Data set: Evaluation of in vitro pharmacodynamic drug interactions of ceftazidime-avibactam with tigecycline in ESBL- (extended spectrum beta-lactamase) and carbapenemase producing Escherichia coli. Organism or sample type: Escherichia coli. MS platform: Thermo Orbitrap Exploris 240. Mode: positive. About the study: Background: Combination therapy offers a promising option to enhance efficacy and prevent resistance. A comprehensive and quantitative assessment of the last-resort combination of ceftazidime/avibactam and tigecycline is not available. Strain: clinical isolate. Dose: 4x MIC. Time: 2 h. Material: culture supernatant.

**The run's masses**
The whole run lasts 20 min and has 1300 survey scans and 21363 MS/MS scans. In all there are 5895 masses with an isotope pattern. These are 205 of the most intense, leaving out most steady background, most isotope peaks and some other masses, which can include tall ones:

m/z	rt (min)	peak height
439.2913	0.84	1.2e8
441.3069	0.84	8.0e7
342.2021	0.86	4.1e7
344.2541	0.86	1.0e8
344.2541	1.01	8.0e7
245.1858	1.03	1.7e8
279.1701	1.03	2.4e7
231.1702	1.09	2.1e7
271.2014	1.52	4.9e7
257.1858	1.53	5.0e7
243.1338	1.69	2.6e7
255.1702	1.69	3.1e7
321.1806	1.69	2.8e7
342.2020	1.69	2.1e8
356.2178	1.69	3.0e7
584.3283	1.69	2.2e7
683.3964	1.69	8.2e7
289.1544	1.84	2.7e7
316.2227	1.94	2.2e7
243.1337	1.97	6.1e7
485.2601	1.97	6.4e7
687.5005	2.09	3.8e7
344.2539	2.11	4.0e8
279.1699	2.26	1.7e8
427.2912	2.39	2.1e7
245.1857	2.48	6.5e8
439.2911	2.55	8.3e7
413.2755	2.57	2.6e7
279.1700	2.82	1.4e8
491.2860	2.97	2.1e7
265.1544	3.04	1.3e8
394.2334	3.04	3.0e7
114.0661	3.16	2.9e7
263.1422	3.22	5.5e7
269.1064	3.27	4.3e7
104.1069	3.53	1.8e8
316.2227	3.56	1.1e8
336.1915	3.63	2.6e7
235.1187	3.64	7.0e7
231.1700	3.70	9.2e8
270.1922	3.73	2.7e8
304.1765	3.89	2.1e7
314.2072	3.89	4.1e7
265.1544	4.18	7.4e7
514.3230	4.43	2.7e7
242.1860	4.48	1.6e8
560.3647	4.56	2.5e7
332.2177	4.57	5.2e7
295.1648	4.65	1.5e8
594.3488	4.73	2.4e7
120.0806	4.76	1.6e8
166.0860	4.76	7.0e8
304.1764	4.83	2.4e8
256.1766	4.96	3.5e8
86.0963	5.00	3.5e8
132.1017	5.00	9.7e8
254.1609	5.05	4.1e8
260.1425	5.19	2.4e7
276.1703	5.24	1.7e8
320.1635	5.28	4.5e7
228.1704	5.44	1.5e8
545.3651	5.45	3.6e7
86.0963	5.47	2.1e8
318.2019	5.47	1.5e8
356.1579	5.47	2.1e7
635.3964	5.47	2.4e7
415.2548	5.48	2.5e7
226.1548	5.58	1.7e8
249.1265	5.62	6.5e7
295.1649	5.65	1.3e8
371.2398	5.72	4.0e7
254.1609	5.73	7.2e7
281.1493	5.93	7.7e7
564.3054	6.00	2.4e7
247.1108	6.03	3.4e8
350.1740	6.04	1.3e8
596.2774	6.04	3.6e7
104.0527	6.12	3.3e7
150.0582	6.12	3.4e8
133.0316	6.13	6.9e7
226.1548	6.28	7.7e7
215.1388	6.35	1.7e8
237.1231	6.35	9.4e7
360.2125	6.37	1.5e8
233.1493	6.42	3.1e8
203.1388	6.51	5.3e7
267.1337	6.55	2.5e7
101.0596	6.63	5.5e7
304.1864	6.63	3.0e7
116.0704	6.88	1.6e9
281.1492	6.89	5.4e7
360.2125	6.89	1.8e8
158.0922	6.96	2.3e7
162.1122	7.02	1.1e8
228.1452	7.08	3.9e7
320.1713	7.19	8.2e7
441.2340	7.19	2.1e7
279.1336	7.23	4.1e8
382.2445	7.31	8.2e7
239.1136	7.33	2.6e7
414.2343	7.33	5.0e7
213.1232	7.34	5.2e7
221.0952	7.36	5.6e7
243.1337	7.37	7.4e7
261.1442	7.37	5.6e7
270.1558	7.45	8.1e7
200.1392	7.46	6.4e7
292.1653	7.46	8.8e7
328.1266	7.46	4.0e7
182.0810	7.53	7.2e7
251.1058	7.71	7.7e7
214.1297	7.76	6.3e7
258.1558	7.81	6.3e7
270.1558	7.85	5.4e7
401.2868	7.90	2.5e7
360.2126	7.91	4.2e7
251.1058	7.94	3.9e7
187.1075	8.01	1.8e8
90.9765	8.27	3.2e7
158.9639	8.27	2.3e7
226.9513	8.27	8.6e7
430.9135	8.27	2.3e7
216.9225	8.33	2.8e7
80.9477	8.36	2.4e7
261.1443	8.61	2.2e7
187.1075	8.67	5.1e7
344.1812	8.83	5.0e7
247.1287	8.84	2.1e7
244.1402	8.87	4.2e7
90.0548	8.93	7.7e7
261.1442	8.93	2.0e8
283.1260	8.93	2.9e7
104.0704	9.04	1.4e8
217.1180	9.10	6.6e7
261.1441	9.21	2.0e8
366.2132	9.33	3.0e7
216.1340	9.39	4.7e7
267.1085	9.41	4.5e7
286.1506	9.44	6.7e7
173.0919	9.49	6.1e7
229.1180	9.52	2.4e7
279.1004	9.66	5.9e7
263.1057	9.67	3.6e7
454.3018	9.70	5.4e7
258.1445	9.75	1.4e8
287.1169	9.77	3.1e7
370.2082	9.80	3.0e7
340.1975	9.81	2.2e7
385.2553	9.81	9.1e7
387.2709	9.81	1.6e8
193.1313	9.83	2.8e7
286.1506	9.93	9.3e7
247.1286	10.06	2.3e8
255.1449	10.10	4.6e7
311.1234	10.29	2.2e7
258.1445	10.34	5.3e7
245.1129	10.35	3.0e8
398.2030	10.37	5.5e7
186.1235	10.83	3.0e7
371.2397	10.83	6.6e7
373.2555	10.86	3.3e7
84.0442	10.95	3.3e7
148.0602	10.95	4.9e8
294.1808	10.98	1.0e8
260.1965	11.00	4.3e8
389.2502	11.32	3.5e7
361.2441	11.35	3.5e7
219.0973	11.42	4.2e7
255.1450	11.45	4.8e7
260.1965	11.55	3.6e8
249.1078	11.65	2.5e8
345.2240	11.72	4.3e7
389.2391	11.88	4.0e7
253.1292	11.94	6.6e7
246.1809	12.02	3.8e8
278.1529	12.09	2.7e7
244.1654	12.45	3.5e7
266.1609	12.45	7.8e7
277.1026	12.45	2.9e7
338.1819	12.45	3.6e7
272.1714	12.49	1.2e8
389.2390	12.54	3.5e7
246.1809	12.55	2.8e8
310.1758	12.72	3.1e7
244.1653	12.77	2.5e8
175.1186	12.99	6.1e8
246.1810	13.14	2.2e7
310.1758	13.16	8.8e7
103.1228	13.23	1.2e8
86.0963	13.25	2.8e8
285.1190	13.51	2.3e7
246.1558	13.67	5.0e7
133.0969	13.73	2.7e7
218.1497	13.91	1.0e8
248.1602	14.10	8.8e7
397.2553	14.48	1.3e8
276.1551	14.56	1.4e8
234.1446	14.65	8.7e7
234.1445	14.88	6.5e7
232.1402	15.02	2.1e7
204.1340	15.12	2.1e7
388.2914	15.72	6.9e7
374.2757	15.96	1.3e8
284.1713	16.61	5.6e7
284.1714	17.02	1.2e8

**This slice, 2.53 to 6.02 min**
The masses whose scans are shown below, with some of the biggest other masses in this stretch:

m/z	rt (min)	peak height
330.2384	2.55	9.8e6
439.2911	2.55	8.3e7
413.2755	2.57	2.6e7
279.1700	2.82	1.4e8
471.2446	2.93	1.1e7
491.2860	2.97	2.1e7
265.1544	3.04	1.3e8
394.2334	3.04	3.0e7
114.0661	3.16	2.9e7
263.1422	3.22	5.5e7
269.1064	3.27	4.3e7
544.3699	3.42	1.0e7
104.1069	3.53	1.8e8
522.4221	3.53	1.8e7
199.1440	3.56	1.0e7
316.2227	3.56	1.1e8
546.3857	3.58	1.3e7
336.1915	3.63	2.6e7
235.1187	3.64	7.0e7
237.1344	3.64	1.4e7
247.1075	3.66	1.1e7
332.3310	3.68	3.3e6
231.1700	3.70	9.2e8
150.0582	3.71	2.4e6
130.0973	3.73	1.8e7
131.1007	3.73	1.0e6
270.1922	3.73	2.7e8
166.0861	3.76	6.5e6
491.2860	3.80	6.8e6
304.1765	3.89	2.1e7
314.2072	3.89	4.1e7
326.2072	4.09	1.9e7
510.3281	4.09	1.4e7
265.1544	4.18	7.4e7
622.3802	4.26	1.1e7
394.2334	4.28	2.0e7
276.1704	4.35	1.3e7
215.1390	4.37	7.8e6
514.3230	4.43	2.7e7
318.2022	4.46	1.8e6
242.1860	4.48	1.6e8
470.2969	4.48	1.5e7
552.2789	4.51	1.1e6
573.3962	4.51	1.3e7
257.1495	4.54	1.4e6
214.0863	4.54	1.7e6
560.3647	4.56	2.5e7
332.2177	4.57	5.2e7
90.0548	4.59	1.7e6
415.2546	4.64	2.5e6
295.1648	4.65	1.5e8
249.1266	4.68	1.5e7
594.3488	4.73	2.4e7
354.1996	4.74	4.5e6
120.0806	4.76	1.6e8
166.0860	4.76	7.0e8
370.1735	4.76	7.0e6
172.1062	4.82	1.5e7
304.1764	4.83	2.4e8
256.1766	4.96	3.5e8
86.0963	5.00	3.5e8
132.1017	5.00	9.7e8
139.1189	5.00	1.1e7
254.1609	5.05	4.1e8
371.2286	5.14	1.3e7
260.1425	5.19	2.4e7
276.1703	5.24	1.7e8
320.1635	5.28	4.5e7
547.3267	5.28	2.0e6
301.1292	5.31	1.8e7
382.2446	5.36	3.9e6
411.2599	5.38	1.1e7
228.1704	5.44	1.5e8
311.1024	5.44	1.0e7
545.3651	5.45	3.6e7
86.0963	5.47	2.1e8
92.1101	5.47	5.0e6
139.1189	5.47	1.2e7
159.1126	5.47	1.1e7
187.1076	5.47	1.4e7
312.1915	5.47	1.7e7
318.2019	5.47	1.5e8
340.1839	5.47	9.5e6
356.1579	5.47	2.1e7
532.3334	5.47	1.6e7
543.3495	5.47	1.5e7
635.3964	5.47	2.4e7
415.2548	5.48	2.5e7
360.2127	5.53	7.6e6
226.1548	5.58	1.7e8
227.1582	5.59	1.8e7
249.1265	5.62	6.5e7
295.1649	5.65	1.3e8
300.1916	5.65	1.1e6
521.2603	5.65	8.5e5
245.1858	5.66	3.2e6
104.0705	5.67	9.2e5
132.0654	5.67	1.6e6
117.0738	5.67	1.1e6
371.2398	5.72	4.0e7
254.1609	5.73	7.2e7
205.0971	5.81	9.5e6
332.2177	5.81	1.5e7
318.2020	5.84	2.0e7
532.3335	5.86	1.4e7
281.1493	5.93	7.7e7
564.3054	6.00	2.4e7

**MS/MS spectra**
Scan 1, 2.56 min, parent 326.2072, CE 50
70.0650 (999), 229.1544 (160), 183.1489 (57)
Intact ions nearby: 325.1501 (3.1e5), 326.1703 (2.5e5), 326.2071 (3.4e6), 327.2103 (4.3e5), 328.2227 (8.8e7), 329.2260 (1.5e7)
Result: The ion is C16H28N3O4+.
Peak assignments: 229.1544: C11H21N2O3+ (loss of C5H7NO); 183.1489: C10H19N2O+ (loss of C6H9NO3); 70.0650: C4H8N+

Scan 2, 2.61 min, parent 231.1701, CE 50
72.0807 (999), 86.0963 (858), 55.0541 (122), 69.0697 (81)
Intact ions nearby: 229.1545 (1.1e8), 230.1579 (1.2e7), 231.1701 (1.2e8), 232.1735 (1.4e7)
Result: Neutral formula C11H22N2O3 ([M+H]+); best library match ValylIsoleucine, SMILES CCC(C)C(NC(=O)C(N)C(C)C)C(=O)O. Stereochemistry is not determined. (Organic acids and derivatives > Carboxylic acids and derivatives).
Peak assignments: 86.0963: C5H12N+ (loss of C6H11NO3); 72.0807: C4H10N+ (loss of C7H13NO3); 55.0541: C4H7+ (loss of C7H16N2O3)

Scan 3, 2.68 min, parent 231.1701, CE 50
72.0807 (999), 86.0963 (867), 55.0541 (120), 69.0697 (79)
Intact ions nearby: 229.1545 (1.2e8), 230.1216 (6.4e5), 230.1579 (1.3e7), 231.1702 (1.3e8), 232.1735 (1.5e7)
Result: ValylIsoleucine, C11H22N2O3, [M+H]+, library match (level 2). SMILES CCC(C)C(NC(=O)C(N)C(C)C)C(=O)O Regioisomers cannot be ruled out by MS2. (Carboxylic acids and derivatives).
Peak assignments: 86.0963: C5H12N+ (loss of C6H11NO3); 72.0807: C4H10N+ (loss of C7H13NO3); 55.0541: C4H7+ (loss of C7H16N2O3)

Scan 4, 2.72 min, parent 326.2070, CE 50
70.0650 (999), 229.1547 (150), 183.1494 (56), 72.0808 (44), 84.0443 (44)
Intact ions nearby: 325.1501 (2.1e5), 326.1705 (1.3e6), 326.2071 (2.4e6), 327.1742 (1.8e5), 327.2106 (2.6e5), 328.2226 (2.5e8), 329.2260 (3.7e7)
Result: The ion is C16H28N3O4+.
Peak assignments: 229.1547: C11H21N2O3+ (loss of C5H7NO); 183.1494: C10H19N2O+ (loss of C6H9NO3); 84.0443: C4H6NO+; 72.0808: C4H10N+; 70.0650: C4H8N+

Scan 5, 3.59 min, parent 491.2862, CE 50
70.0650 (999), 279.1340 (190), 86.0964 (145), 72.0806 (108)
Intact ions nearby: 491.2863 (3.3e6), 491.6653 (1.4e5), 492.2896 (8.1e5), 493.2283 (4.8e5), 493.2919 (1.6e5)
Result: C25H39N4O6+; most likely C25H38N4O6 as [M+H]+. No structure assigned. Class: Polypeptides.
Peak assignments: 279.1340: C14H19N2O4+; 86.0964: C5H12N+; 72.0806: C4H10N+; 70.0650: C4H8N+
Candidates for C25H38N4O6 [M+H]+, with the chance of each: 7% CC(C)CC(NC(=O)C(N)C(C)C)C(=O)N1CCCC1C(=O)NC(Cc1ccc(O)cc1)C(=O)O (in silico); 5% CCC(C)C(NC(=O)C(N)C(C)C)C(=O)N1CCCC1C(=O)NC(Cc1ccc(O)cc1)C(=O)O (in silico); 88% not listed

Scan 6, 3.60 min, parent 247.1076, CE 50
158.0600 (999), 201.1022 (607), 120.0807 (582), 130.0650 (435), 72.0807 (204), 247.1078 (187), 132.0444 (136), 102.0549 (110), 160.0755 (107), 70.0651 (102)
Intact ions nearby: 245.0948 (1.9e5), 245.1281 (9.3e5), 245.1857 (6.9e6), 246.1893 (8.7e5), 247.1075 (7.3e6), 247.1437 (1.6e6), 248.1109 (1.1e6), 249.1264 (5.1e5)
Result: C13H15N2O3+; most likely C13H14N2O3 as [M+H]+. No structure assigned.
Peak assignments: 247.1078: C13H15N2O3+ (precursor); 201.1022: C12H13N2O+ (loss of CH2O2); 160.0755: C10H10NO+ (loss of C3H5NO2); 158.0600: C10H8NO+ (loss of C3H7NO2); 132.0444: C8H6NO+ (loss of C5H9NO2); 130.0650: C9H8N+ (loss of C4H7NO3); 120.0807: C8H10N+ (loss of C5H5NO3); 102.0549: C4H8NO2+ (loss of C9H7NO); 72.0807: C4H10N+ (loss of C9H5NO3); 70.0651: C4H8N+ (loss of C9H7NO3)
Candidates for C13H14N2O3 [M+H]+, with the chance of each: 15% CC1NC(C(=O)O)CC12C(=O)Nc1ccccc12 (in silico); 85% not listed

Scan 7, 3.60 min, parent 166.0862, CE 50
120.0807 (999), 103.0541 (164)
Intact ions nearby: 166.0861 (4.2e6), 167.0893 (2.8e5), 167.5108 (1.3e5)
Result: [M+H]+, C9H11NO2, NC(Cc1ccccc1)C(=O)O, Phenylalanine [level 2]. Belongs to Carboxylic acids and derivatives.
Peak assignments: 120.0807: C8H10N+ (loss of CH2O2); 103.0541: C8H7+ (loss of CH5NO2)

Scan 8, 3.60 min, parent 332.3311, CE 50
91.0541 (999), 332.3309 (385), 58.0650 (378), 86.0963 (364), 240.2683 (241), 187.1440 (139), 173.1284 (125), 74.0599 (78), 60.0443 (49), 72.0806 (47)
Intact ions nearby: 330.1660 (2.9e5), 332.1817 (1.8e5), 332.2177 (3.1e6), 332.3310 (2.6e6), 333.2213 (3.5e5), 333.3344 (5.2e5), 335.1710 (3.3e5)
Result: [M]+ of C23H42N: Benzyl-dimethyl-tetradecylammonium, CCCCCCCCCCCCCC[N+](C)(C)Cc1ccccc1, or an isomer much like it. Class: Benzene and substituted derivatives.
Peak assignments: 332.3309: C23H42N+ (precursor); 240.2683: C16H34N+ (loss of C7H8); 91.0541: C7H7+; 86.0963: C5H12N+; 72.0806: C4H10N+; 58.0650: C3H8N+

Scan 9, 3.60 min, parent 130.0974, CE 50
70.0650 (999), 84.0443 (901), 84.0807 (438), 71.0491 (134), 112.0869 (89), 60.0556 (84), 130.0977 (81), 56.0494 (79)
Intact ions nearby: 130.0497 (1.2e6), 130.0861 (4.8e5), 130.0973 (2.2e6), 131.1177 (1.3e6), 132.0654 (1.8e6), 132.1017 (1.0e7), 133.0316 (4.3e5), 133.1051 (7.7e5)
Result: The ion is C5H12N3O+.
Peak assignments: 130.0977: C5H12N3O+ (precursor); 112.0869: C5H10N3+ (loss of H2O); 84.0443: C4H6NO+ (loss of CH6N2); 71.0491: C4H7O+ (loss of CH5N3); 70.0650: C4H8N+ (loss of CH4N2O); 56.0494: C3H6N+ (loss of C2H6N2O)
Candidates for C5H11N3O [M+H]+, with the chance of each: 24% 4-guanidinobutanal, N=C(N)NCCCC=O; 4% 2-hydroxypyrrolidine-1-carboximidamide, N=C(N)N1CCCC1O; 72% not listed

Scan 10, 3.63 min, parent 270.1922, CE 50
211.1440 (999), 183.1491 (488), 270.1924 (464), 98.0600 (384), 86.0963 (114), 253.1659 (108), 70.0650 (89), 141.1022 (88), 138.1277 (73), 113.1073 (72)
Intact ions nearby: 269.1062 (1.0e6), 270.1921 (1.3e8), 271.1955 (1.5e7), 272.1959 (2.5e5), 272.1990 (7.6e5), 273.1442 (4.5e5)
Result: The ion is C12H24N5O2+. Class: Carboxylic acids and derivatives.
Peak assignments: 270.1924: C12H24N5O2+ (precursor); 253.1659: C12H21N4O2+ (loss of NH3); 211.1440: C11H19N2O2+ (loss of CH5N3); 183.1491: C10H19N2O+ (loss of C2H5N3O); 141.1022: C7H13N2O+ (loss of C5H11N3O); 138.1277: C9H16N+ (loss of C3H8N4O2); 113.1073: C6H13N2+ (loss of C6H11N3O2); 98.0600: C5H8NO+ (loss of C7H16N4O); 86.0963: C5H12N+ (loss of C7H12N4O2); 70.0650: C4H8N+

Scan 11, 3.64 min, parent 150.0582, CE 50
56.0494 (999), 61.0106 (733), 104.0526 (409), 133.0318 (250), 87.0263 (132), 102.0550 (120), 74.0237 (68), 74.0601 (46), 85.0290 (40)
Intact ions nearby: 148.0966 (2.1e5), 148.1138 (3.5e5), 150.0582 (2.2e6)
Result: Level 2: Methionine | C5H11NO2S | [M+H]+ | CSCCC(N)C(=O)O. Compound class: Organic acids and derivatives > Carboxylic acids and derivatives.
Peak assignments: 133.0318: C5H9O2S+ (loss of NH3); 104.0526: C4H10NS+ (loss of CH2O2); 102.0550: C4H8NO2+ (loss of CH4S); 87.0263: C4H7S+ (loss of CH5NO2); 85.0290: C4H5O2+; 74.0601: C3H8NO+ (loss of C2H4OS); 74.0237: C2H4NO2+ (loss of C3H8S); 61.0106: C2H5S+ (loss of C3H7NO2); 56.0494: C3H6N+ (loss of C2H6O2S)

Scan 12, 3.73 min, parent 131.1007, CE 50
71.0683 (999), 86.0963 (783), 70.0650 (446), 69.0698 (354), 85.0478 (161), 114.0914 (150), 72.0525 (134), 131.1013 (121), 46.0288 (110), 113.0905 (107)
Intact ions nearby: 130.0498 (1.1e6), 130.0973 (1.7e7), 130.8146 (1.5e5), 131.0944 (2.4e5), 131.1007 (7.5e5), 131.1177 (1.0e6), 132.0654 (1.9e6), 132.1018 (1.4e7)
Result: The ion is C5H12N3O+. The selected precursor is its M+1 isotope peak. The spectrum may be mixed.

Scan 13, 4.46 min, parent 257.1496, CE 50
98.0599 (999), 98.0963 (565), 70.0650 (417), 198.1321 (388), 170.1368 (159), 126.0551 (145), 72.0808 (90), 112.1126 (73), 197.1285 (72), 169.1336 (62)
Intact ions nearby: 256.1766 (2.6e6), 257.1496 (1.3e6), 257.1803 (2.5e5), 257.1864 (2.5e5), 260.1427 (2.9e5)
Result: The ion is C12H21N2O4+. Class: Carboxylic acids and derivatives.
Peak assignments: 197.1285: C10H17N2O2+ (loss of C2H4O2); 169.1336: C9H17N2O+ (loss of C3H4O3); 126.0551: C6H8NO2+ (loss of C6H13NO2); 112.1126: C7H14N+ (loss of C5H7NO4); 98.0963: C6H12N+ (loss of C6H9NO4); 98.0599: C5H8NO+ (loss of C7H13NO3); 72.0808: C4H10N+ (loss of C8H11NO4); 70.0650: C4H8N+ (loss of C8H13NO4)
Candidates for C12H20N2O4 [M+H]+, with the chance of each: 6% CCC(C)C(NC(=O)C1CCCN1C=O)C(=O)O (in silico); 4% CC(C)CC(NC(=O)C1CCCN1C=O)C(=O)O (in silico); 90% not listed

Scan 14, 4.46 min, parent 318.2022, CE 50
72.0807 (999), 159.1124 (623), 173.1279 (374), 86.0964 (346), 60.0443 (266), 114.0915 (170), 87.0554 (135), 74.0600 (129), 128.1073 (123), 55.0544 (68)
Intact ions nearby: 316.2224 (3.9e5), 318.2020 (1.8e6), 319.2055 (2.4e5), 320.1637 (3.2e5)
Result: C14H28N3O5+; most likely C14H27N3O5 as [M+H]+. No structure assigned. Class: Carboxylic acids and derivatives.
Peak assignments: 173.1279: C8H17N2O2+ (loss of C6H11NO3); 159.1124: C7H15N2O2+ (loss of C7H13NO3); 128.1073: C7H14NO+ (loss of C7H14N2O4); 114.0915: C6H12NO+; 87.0554: C3H7N2O+; 86.0964: C5H12N+; 74.0600: C3H8NO+; 72.0807: C4H10N+; 60.0443: C2H6NO+; 55.0544: C4H7+
Candidates for C14H27N3O5 [M+H]+, with the chance of each: 12% Ser-Val-Leu, CC(C)CC(NC(=O)C(NC(=O)C(N)CO)C(C)C)C(=O)O; 6% Ser-Leu-Val, CC(C)CC(NC(=O)C(N)CO)C(=O)NC(C(=O)O)C(C)C; 4% Ser-Val-Ile, CCC(C)C(NC(=O)C(NC(=O)C(N)CO)C(C)C)C(=O)O; 78% not listed

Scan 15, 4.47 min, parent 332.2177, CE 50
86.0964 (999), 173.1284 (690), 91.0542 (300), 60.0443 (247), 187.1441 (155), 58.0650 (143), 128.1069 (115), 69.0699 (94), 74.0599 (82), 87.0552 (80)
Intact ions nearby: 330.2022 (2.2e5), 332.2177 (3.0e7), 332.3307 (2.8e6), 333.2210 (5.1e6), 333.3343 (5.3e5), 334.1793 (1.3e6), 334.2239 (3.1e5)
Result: C15H30N3O5+; most likely C15H29N3O5 as [M+H]+. No structure assigned. Class: Carboxylic acids and derivatives.
Peak assignments: 187.1441: C9H19N2O2+ (loss of C6H11NO3); 173.1284: C8H17N2O2+ (loss of C7H13NO3); 128.1069: C7H14NO+; 91.0542: C7H7+; 87.0552: C3H7N2O+; 86.0964: C5H12N+; 74.0599: C3H8NO+; 69.0699: C5H9+; 60.0443: C2H6NO+; 58.0650: C3H8N+

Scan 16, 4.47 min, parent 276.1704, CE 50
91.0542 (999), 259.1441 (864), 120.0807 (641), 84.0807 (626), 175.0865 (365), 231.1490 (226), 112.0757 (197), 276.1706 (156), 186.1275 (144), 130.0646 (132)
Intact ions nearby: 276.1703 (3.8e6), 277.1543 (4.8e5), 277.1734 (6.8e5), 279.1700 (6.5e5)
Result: C15H22N3O2+; most likely C15H21N3O2 as [M+H]+. No structure assigned. Class: Carboxylic acids and derivatives.
Peak assignments: 276.1706: C15H22N3O2+ (precursor); 259.1441: C15H19N2O2+ (loss of NH3); 231.1490: C14H19N2O+ (loss of CH3NO); 186.1275: C13H16N+ (loss of C2H6N2O2); 175.0865: C10H11N2O+ (loss of C5H11NO); 130.0646: C9H8N+ (loss of C6H14N2O2); 120.0807: C8H10N+ (loss of C7H12N2O2); 112.0757: C6H10NO+ (loss of C9H12N2O); 91.0542: C7H7+ (loss of C8H15N3O2); 84.0807: C5H10N+ (loss of C10H12N2O2)
Candidates for C15H21N3O2 [M+H]+, with the chance of each: 17% 3-(4-aminobutyl)-6-benzylpiperazine-2,5-dione, NCCCCC1NC(=O)C(Cc2ccccc2)NC1=O; 5% CC(C)(N)CC1NC(=O)C(Cc2ccccc2)NC1=O (in silico); 78% not listed

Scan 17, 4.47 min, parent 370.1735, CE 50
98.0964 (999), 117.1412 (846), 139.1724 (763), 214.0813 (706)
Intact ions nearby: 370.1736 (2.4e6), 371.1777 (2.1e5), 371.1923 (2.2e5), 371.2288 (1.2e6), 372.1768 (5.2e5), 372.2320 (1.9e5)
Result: C15H29KN3O5+; most likely C15H29N3O5 as [M+K]+. No structure assigned. Class: Carboxylic acids and derivatives. This ion alone may not settle the call.
Peak assignments: 214.0813: C8H12N3O4+; 98.0964: C6H12N+

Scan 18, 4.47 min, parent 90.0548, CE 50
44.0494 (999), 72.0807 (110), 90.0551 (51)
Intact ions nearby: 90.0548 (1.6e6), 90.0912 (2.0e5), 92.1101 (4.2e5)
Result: The ion is C3H8NO2+. Class: Carboxylic acids and derivatives. May be an in-source fragment.
Peak assignments: 90.0551: C3H8NO2+ (precursor); 44.0494: C2H6N+ (loss of CH2O2)

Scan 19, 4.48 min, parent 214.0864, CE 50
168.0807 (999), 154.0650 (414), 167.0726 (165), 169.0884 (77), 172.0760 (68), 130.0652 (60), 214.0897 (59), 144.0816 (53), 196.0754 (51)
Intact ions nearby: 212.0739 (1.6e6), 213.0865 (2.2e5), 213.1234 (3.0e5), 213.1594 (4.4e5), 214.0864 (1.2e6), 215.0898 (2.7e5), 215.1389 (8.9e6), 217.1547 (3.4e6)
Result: C13H12NO2+; most likely C13H11NO2 as [M+H]+. No structure assigned.
Peak assignments: 196.0754: C13H10NO+ (loss of H2O); 172.0760: C11H10NO+ (loss of C2H2O); 168.0807: C12H10N+ (loss of CH2O2); 167.0726: C12H9N+•; 154.0650: C11H8N+ (loss of C2H4O2); 144.0816: C10H10N+ (loss of C3H2O2); 130.0652: C9H8N+ (loss of C4H4O2)
Candidates for C13H11NO2 [M+H]+, with the chance of each: 7% 5-(1H-indol-3-yl)penta-2,4-dienoic acid, O=C(O)C=CC=Cc1c[nH]c2ccccc12; 5% 2-(3H-pyrrolo[1,2-a]indol-3-yl)acetic acid, O=C(O)CC1C=Cn2c1cc1ccccc12; 88% not listed

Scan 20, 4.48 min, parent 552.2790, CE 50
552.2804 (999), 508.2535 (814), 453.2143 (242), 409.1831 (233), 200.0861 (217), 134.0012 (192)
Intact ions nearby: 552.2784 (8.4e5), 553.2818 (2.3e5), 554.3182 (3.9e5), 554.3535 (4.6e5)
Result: C24H43KN5O7+; most likely C24H43N5O7 as [M+K]+. No structure assigned. Class: Polypeptides. This ion alone may not settle the call.
Peak assignments: 552.2804: C24H43KN5O7+ (precursor); 508.2535: C22H39KN5O6+ (loss of C2H4O); 453.2143: C22H32KN5O3+•

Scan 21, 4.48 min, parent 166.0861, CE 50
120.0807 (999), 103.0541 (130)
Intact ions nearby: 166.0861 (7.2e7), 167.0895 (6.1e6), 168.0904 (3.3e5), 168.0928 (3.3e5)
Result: Neutral formula C9H11NO2 ([M+H]+); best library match Phenylalanine, SMILES C(c1ccccc1)C(N)C(=O)O. Belongs to Organic acids and derivatives / Carboxylic acids and derivatives.
Peak assignments: 120.0807: C8H10N+ (loss of CH2O2); 103.0541: C8H7+ (loss of CH5NO2)

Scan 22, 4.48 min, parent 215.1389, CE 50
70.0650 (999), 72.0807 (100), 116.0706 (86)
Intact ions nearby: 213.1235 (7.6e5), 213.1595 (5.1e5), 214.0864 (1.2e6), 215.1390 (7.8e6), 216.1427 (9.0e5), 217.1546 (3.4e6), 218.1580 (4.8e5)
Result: H-Pro-Val-OH, C10H18N2O3, [M+H]+, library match (level 2). SMILES CC(C)C(NC(=O)C1CCCN1)C(=O)O. Compound class: Organic acids and derivatives / Carboxylic acids and derivatives.
Peak assignments: 116.0706: C5H10NO2+ (*NC(C(=O)O)C(C)C); 72.0807: C4H10N+ valine immonium; 70.0650: C4H8N+ pyrrolinium (proline/pyrrolidine immonium)

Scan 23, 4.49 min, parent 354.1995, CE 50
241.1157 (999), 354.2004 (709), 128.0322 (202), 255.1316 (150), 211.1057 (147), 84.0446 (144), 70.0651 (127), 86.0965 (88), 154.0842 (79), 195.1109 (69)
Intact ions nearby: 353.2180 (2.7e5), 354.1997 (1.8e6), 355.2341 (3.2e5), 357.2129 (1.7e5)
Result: Comes out with scan 17, and together they fit one molecule, C15H29N3O5, as [M+K]+ there and [M+Na]+ here. So this ion is probably C15H29N3NaO5+.
Peak assignments: 354.2004: C15H29N3NaO5+ (precursor); 255.1316: C10H20N2NaO4+ (loss of C5H9NO); 241.1157: C9H18N2NaO4+ (loss of C6H11NO); 211.1057: C8H16N2NaO3+ (loss of C7H13NO2); 195.1109: C8H16N2NaO2+ (loss of C7H13NO3); 154.0842: C6H13NNaO2+; 128.0322: C3H7NNaO3+; 86.0965: C5H12N+; 84.0446: C4H6NO+; 70.0651: C4H8N+
Candidates for C15H29N3O5 [M+Na]+, with the chance of each: 12% Ile-Ser-Ile, CCC(C)C(N)C(=O)NC(CO)C(=O)NC(C(=O)O)C(C)CC; 88% not listed

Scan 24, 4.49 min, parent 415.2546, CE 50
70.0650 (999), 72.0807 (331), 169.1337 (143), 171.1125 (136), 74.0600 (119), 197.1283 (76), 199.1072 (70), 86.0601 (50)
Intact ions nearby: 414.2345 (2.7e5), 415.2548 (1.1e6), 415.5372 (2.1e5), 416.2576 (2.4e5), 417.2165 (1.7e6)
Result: C19H35N4O6+; most likely C19H34N4O6 as [M+H]+. No structure assigned. Class: Polypeptides.
Peak assignments: 199.1072: C9H15N2O3+; 197.1283: C10H17N2O2+; 171.1125: C8H15N2O2+; 169.1337: C9H17N2O+; 86.0601: C4H8NO+; 74.0600: C3H8NO+; 72.0807: C4H10N+; 70.0650: C4H8N+
Candidates for C19H34N4O6 [M+H]+, with the chance of each: 21% CC(C)C(NC(=O)C(NC(=O)C1CCCN1C(=O)C(N)C(C)O)C(C)C)C(=O)O (in silico); 79% not listed

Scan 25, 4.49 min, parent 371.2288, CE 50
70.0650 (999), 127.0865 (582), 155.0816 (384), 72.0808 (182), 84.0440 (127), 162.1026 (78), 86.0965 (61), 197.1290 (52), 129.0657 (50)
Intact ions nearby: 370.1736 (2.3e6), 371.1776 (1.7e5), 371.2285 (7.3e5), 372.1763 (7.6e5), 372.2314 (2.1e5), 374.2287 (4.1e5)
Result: C17H31N4O5+; most likely C17H30N4O5 as [M+H]+. No structure assigned. Class: Polypeptides.
Peak assignments: 197.1290: C10H17N2O2+ (loss of C7H14N2O3); 162.1026: C9H12N3+; 155.0816: C7H11N2O2+; 129.0657: C5H9N2O2+; 127.0865: C6H11N2O+; 86.0965: C5H12N+; 84.0440: C4H6NO+; 72.0808: C4H10N+; 70.0650: C4H8N+
Candidates for C17H30N4O5 [M+H]+, with the chance of each: 22% CC(C)C(NC(=O)C(NC(=O)C1CCCN1C(=O)CN)C(C)C)C(=O)O (in silico); 78% not listed

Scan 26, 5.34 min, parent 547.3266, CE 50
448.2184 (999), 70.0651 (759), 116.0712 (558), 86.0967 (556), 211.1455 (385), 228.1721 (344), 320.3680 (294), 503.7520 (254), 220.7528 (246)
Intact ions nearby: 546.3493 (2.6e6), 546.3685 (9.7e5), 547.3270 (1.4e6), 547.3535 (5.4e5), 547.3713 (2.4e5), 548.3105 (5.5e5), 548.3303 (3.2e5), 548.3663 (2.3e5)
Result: Fragments with one fitting formula: 86.0967 C5H12N+, 70.0651 C4H8N+. Possible markers: 86.0967 (leucine or isoleucine immonium), 70.0651 (proline immonium). No confident formula. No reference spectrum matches.

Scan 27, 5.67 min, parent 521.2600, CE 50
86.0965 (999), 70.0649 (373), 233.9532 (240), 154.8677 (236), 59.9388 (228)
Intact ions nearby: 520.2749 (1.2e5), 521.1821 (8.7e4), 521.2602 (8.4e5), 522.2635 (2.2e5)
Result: Fragments with one fitting formula: 86.0965 C5H12N+, 70.0649 C4H8N+. Possible markers: 86.0965 (leucine or isoleucine immonium), 70.0649 (proline immonium). No confident formula. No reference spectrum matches.

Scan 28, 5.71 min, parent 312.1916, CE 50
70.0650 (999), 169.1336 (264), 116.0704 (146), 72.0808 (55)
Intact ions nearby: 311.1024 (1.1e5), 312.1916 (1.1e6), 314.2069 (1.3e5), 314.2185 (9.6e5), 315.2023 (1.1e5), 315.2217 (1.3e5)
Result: [M+H]+ of C15H25N3O4; a weak lead is Pro-Val-Pro, CC(C)C(NC(=O)C1CCCN1)C(=O)N1CCCC1C(=O)O or something close to it. Class: Carboxylic acids and derivatives.
Peak assignments: 169.1336: C9H17N2O+ (loss of C6H9NO3); 116.0704: C5H10NO2+ (loss of C10H16N2O2); 72.0808: C4H10N+; 70.0650: C4H8N+

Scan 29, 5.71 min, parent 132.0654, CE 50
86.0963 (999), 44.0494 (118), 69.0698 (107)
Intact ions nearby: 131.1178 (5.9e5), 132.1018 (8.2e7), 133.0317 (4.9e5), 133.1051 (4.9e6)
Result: The ion is C5H10NO3+. Much of the strong signal is not assigned to this ion. The spectrum may be mixed.

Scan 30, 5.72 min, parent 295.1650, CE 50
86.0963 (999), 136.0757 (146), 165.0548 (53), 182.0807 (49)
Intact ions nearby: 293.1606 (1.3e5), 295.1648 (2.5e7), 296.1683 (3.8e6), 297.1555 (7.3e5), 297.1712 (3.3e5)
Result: [M+H]+ of C15H22N2O4; a weak lead is H-Leu-Tyr-OH, CC(C)CC(N)C(=O)NC(Cc1ccc(O)cc1)C(=O)O or something close to it. Class: Carboxylic acids and derivatives.
Peak assignments: 182.0807: C9H12NO3+ (loss of C6H11NO); 165.0548: C9H9O3+ (loss of C6H14N2O); 136.0757: C8H10NO+ (loss of C7H13NO3); 86.0963: C5H12N+

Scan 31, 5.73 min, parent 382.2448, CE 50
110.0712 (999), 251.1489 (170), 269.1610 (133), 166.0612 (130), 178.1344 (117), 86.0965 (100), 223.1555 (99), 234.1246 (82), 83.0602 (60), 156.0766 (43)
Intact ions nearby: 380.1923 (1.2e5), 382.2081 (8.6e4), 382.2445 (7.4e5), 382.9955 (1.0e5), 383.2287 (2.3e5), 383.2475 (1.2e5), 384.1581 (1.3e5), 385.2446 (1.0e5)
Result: C18H32N5O4+; most likely C18H31N5O4 as [M+H]+. No structure assigned. Class: Polypeptides.
Peak assignments: 269.1610: C12H21N4O3+ (loss of C6H11NO); 223.1555: C11H19N4O+ (loss of C7H13NO3); 178.1344: C10H16N3+; 166.0612: C7H8N3O2+; 156.0766: C6H10N3O2+; 110.0712: C5H8N3+; 86.0965: C5H12N+; 83.0602: C4H7N2+
Candidates for C18H31N5O4 [M+H]+, with the chance of each: 15% CC(C)CC(N)C(=O)NC(Cc1cnc[nH]1)C(=O)NC(CC(C)C)C(=O)O; 9% CCC(C)C(NC(=O)C(Cc1cnc[nH]1)NC(=O)C(N)CC(C)C)C(=O)O; 5% CCC(C)C(N)C(=O)NC(Cc1cnc[nH]1)C(=O)NC(CC(C)C)C(=O)O; 4% CCC(C)C(N)C(=O)NC(Cc1cnc[nH]1)C(=O)NC(C(=O)O)C(C)CC; 67% not listed

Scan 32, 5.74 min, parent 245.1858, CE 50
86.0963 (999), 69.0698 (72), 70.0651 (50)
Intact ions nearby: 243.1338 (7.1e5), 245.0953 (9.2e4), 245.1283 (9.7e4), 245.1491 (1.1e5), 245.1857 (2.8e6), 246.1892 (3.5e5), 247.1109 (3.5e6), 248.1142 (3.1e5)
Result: [M+H]+ of C12H24N2O3; a weak lead is H-Leu-Ile-OH, CCC(C)C(NC(=O)C(N)CC(C)C)C(=O)O or something close to it. Class: Carboxylic acids and derivatives.
Peak assignments: 86.0963: C5H12N+ (loss of C7H13NO3); 70.0651: C4H8N+ (loss of C8H17NO3); 69.0698: C5H9+ (loss of C7H16N2O3)

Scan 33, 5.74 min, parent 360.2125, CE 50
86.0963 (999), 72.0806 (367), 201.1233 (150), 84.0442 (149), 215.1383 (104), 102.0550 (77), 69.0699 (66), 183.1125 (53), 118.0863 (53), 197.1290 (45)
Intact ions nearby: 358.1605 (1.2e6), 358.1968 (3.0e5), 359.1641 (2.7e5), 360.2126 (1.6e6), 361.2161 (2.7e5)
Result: [M+H]+ of C16H29N3O6; a weak lead is Glu-Val-Leu, CC(C)CC(NC(=O)C(NC(=O)C(N)CCC(=O)O)C(C)C)C(=O)O or something close to it. Class: Polypeptides.
Peak assignments: 215.1383: C10H19N2O3+ (loss of C6H11NO3); 201.1233: C9H17N2O3+ (loss of C7H13NO3); 197.1290: C10H17N2O2+ (loss of C6H13NO4); 183.1125: C9H15N2O2+ (loss of C7H15NO4); 118.0863: C5H12NO2+; 102.0550: C4H8NO2+; 86.0963: C5H12N+; 84.0442: C4H6NO+; 72.0806: C4H10N+; 69.0699: C5H9+

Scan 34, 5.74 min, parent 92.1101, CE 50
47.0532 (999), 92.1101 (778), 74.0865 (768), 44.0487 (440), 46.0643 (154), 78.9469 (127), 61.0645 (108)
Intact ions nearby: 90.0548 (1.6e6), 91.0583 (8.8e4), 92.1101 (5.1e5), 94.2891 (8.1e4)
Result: Neutral losses: C2H7N to 47.0532. No confident formula. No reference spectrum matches.

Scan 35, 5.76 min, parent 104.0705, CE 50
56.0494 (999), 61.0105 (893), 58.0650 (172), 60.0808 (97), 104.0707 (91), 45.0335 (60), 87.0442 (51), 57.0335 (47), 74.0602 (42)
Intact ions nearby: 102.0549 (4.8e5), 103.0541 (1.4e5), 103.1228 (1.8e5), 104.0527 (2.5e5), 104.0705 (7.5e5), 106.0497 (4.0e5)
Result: C4H10NO2+; most likely C4H9NO2 as [M+H]+. No structure assigned.
Peak assignments: 104.0707: C4H10NO2+ (precursor); 87.0442: C4H7O2+ (loss of NH3); 74.0602: C3H8NO+ (loss of CH2O); 60.0808: C3H10N+ (loss of CO2); 58.0650: C3H8N+ (loss of CH2O2); 57.0335: C3H5O+ (loss of CH5NO); 56.0494: C3H6N+ (loss of CH4O2); 45.0335: C2H5O+ (loss of C2H5NO)
Candidates for C4H9NO2 [M+H]+, with the chance of each: 11% (3-aminooxetan-3-yl)methanol, NC1(CO)COC1; 89% not listed

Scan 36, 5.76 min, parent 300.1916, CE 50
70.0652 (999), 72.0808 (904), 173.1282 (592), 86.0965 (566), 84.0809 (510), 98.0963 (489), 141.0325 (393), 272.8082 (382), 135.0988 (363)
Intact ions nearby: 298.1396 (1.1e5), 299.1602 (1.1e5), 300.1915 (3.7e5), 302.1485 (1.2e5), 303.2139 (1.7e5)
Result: Ion formula probably C14H26N3O4+.
Peak assignments: 173.1282: C8H17N2O2+ (loss of C6H9NO2); 98.0963: C6H12N+; 86.0965: C5H12N+; 84.0809: C5H10N+; 72.0808: C4H10N+; 70.0652: C4H8N+

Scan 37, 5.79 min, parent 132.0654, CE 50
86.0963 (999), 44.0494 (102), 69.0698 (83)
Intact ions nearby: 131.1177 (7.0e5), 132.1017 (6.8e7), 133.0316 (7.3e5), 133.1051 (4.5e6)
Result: The ion is C5H10NO3+. Much of the strong signal is not assigned to this ion. The spectrum may be mixed.

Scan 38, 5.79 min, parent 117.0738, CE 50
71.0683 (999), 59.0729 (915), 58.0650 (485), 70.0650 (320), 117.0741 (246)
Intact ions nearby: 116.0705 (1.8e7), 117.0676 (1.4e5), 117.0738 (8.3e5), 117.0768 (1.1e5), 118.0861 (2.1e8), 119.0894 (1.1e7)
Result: The ion is C5H10NO2+. Class: Carboxylic acids and derivatives. The selected precursor is its M+1 isotope peak.

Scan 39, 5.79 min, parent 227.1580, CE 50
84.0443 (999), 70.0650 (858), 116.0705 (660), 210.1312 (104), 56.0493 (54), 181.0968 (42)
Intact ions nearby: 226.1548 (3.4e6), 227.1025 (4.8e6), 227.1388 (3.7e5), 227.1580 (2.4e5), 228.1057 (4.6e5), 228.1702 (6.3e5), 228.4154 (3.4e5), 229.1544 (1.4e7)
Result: C11H20N3O2+; most likely C11H19N3O2 as [M+H]+. No structure assigned. Class: Carboxylic acids and derivatives. The selected precursor is its M+1 isotope peak. The spectrum may be mixed.

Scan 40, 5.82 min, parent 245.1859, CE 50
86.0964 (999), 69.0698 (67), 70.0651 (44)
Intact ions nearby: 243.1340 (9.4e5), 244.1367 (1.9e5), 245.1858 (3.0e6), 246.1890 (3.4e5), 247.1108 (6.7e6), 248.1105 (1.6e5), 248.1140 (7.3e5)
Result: [M+H]+ of C12H24N2O3; a weak lead is H-Leu-Ile-OH, CCC(C)C(NC(=O)C(N)CC(C)C)C(=O)O or something close to it. Class: Carboxylic acids and derivatives.
Peak assignments: 86.0964: C5H12N+ (loss of C7H13NO3); 70.0651: C4H8N+ (loss of C8H17NO3); 69.0698: C5H9+ (loss of C7H16N2O3)

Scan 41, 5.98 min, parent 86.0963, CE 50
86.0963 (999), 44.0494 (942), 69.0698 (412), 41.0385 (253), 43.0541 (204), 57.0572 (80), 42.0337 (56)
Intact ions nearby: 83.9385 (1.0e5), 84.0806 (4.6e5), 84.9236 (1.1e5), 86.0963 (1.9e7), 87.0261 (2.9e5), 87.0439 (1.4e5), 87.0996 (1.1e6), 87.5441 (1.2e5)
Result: The ion is C5H12N+.
Peak assignments: 86.0963: C5H12N+ (precursor); 69.0698: C5H9+ (loss of NH3); 44.0494: C2H6N+ (loss of C3H6); 43.0541: C3H7+ (loss of C2H5N); 42.0337: C2H4N+ (loss of C3H8); 41.0385: C3H5+ (loss of C2H7N)

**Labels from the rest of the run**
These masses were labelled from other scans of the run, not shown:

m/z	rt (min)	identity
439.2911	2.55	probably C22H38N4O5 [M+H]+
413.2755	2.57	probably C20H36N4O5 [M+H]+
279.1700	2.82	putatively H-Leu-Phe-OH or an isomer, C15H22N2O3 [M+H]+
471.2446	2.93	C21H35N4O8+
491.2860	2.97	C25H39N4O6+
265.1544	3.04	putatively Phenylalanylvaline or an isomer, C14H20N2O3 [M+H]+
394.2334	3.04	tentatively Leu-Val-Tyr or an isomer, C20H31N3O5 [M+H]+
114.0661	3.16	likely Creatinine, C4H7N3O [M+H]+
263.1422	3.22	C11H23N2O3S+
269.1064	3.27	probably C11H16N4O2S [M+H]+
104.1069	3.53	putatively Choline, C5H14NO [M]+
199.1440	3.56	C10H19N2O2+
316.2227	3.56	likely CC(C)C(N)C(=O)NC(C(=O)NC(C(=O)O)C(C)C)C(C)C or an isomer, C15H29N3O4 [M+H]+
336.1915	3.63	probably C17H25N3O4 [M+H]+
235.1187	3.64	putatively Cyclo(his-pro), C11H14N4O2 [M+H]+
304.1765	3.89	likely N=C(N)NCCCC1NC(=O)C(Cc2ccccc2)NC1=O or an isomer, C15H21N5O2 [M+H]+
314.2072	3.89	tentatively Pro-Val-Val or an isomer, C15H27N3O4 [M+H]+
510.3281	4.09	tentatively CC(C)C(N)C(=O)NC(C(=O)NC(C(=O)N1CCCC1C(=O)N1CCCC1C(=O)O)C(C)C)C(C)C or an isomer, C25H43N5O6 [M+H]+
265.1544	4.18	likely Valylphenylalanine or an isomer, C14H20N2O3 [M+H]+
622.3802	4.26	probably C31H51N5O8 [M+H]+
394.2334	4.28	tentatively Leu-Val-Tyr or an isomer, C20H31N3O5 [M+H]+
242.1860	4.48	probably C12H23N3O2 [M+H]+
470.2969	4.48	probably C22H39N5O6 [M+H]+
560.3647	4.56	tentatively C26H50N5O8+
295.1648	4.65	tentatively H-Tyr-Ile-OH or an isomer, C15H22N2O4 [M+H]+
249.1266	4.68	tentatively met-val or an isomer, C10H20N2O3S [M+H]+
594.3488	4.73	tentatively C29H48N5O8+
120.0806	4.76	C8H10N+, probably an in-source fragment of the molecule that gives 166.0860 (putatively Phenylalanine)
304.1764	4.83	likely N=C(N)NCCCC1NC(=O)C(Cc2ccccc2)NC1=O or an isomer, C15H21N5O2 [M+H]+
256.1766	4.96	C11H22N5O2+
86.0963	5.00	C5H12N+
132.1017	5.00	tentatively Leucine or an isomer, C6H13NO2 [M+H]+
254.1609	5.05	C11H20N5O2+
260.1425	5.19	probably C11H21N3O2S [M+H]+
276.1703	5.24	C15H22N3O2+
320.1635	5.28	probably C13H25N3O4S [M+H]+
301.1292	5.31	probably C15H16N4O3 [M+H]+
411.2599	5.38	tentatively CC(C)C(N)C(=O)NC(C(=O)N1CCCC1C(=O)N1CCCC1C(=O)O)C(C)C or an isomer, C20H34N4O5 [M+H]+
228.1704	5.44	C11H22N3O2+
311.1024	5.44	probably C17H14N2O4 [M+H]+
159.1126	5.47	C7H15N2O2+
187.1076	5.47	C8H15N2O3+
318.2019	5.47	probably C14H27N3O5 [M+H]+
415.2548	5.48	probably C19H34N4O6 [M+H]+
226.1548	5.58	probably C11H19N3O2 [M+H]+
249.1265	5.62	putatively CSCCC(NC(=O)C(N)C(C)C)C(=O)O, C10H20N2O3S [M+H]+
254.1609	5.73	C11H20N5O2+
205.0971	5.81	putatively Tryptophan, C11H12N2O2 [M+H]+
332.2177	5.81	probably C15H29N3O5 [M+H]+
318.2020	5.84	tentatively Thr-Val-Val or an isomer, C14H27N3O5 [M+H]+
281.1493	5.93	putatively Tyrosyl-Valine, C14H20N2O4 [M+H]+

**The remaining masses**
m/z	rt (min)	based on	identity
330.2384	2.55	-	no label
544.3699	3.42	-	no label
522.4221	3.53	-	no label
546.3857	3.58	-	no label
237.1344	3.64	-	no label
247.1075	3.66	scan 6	probably C13H14N2O3 [M+H]+
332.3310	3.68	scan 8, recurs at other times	Benzyl-dimethyl-tetradecylammonium or an isomer, C23H42N [M]+, usually a lab contaminant (perhaps background, or a peak's tail)
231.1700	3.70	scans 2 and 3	putatively ValylIsoleucine or an isomer, C11H22N2O3 [M+H]+
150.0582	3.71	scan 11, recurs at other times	putatively Methionine, C5H11NO2S [M+H]+ (perhaps background, or a peak's tail)
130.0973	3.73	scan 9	C5H12N3O+
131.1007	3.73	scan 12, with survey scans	probably an isotope peak of 130.0973
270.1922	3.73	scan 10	C12H24N5O2+
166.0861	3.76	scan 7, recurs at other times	putatively Phenylalanine, C9H11NO2 [M+H]+ (perhaps background, or a peak's tail)
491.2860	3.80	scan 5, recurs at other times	probably C25H38N4O6 [M+H]+ (perhaps background, or a peak's tail)
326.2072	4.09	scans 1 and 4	C16H28N3O4+
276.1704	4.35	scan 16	probably C15H21N3O2 [M+H]+
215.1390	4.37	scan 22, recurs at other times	putatively H-Pro-Val-OH, C10H18N2O3 [M+H]+ (perhaps background, or a peak's tail)
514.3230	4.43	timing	probably [M+H]+ of the molecule that gives 552.2789 (C24H43N5O7)
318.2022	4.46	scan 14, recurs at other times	probably C14H27N3O5 [M+H]+ (perhaps background, or a peak's tail)
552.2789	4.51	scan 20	probably C24H43N5O7 [M+K]+
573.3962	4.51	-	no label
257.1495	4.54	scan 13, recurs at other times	C12H21N2O4+ (perhaps background, or a peak's tail)
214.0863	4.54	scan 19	probably C13H11NO2 [M+H]+
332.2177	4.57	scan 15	probably C15H29N3O5 [M+H]+
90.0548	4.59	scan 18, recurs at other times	C3H8NO2+ (perhaps background, or a peak's tail)
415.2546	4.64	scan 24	probably C19H34N4O6 [M+H]+
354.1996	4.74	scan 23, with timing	probably [M+Na]+ of the molecule that gives 370.1735 (C15H29N3O5)
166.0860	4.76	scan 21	putatively Phenylalanine, C9H11NO2 [M+H]+
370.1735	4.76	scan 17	probably C15H29N3O5 [M+K]+
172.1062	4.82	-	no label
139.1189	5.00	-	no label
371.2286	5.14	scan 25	probably C17H30N4O5 [M+H]+
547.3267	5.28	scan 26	no label
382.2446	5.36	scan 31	probably C18H31N5O4 [M+H]+
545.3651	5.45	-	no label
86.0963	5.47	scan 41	C5H12N+
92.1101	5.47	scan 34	no label
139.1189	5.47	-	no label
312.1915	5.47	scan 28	tentatively Pro-Val-Pro or an isomer, C15H25N3O4 [M+H]+
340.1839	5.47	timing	probably [M+Na]+ of the molecule that gives 318.2019 (C14H27N3O5)
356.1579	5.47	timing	probably [M+K]+ of the molecule that gives 318.2019 (C14H27N3O5)
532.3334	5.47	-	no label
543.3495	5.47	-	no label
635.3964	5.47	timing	probably [2M+H]+ of the molecule that gives 318.2019 (C14H27N3O5)
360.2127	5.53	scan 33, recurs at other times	tentatively Glu-Val-Leu or an isomer, C16H29N3O6 [M+H]+ (perhaps background, or a peak's tail)
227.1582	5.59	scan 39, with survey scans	probably an isotope peak of 226.1548
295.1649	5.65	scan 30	tentatively H-Leu-Tyr-OH or an isomer, C15H22N2O4 [M+H]+
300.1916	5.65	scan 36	tentatively C14H26N3O4+
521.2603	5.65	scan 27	no label
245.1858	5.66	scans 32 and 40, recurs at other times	tentatively H-Leu-Ile-OH or an isomer, C12H24N2O3 [M+H]+ (perhaps background, or a peak's tail)
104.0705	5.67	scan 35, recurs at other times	probably C4H9NO2 [M+H]+ (perhaps background, or a peak's tail)
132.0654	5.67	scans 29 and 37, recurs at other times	probably C5H10NO3+ (the spectrum may be mixed) (perhaps background, or a peak's tail)
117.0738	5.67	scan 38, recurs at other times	perhaps an isotope peak of C5H10NO2+ (perhaps background, or a peak's tail)
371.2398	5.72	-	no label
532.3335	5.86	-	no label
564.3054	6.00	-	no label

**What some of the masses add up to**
- At 4.51 min, 2 masses probably come from one molecule, C24H43N5O7: 552.2789 [M+K]+ and 514.3230 [M+H]+.
- At 4.76 min, 2 masses probably come from one molecule, putatively Phenylalanine (C9H11NO2): 166.0860 [M+H]+ and 120.0806 fragment.
- At 4.76 min, 2 masses probably come from one molecule, C15H29N3O5: 370.1735 [M+K]+ and 354.1996 [M+Na]+.
- At 5.47 min, 4 masses probably come from one molecule, C14H27N3O5: 318.2019 [M+H]+, 340.1839 [M+Na]+, 356.1579 [M+K]+ and 635.3964 [2M+H]+.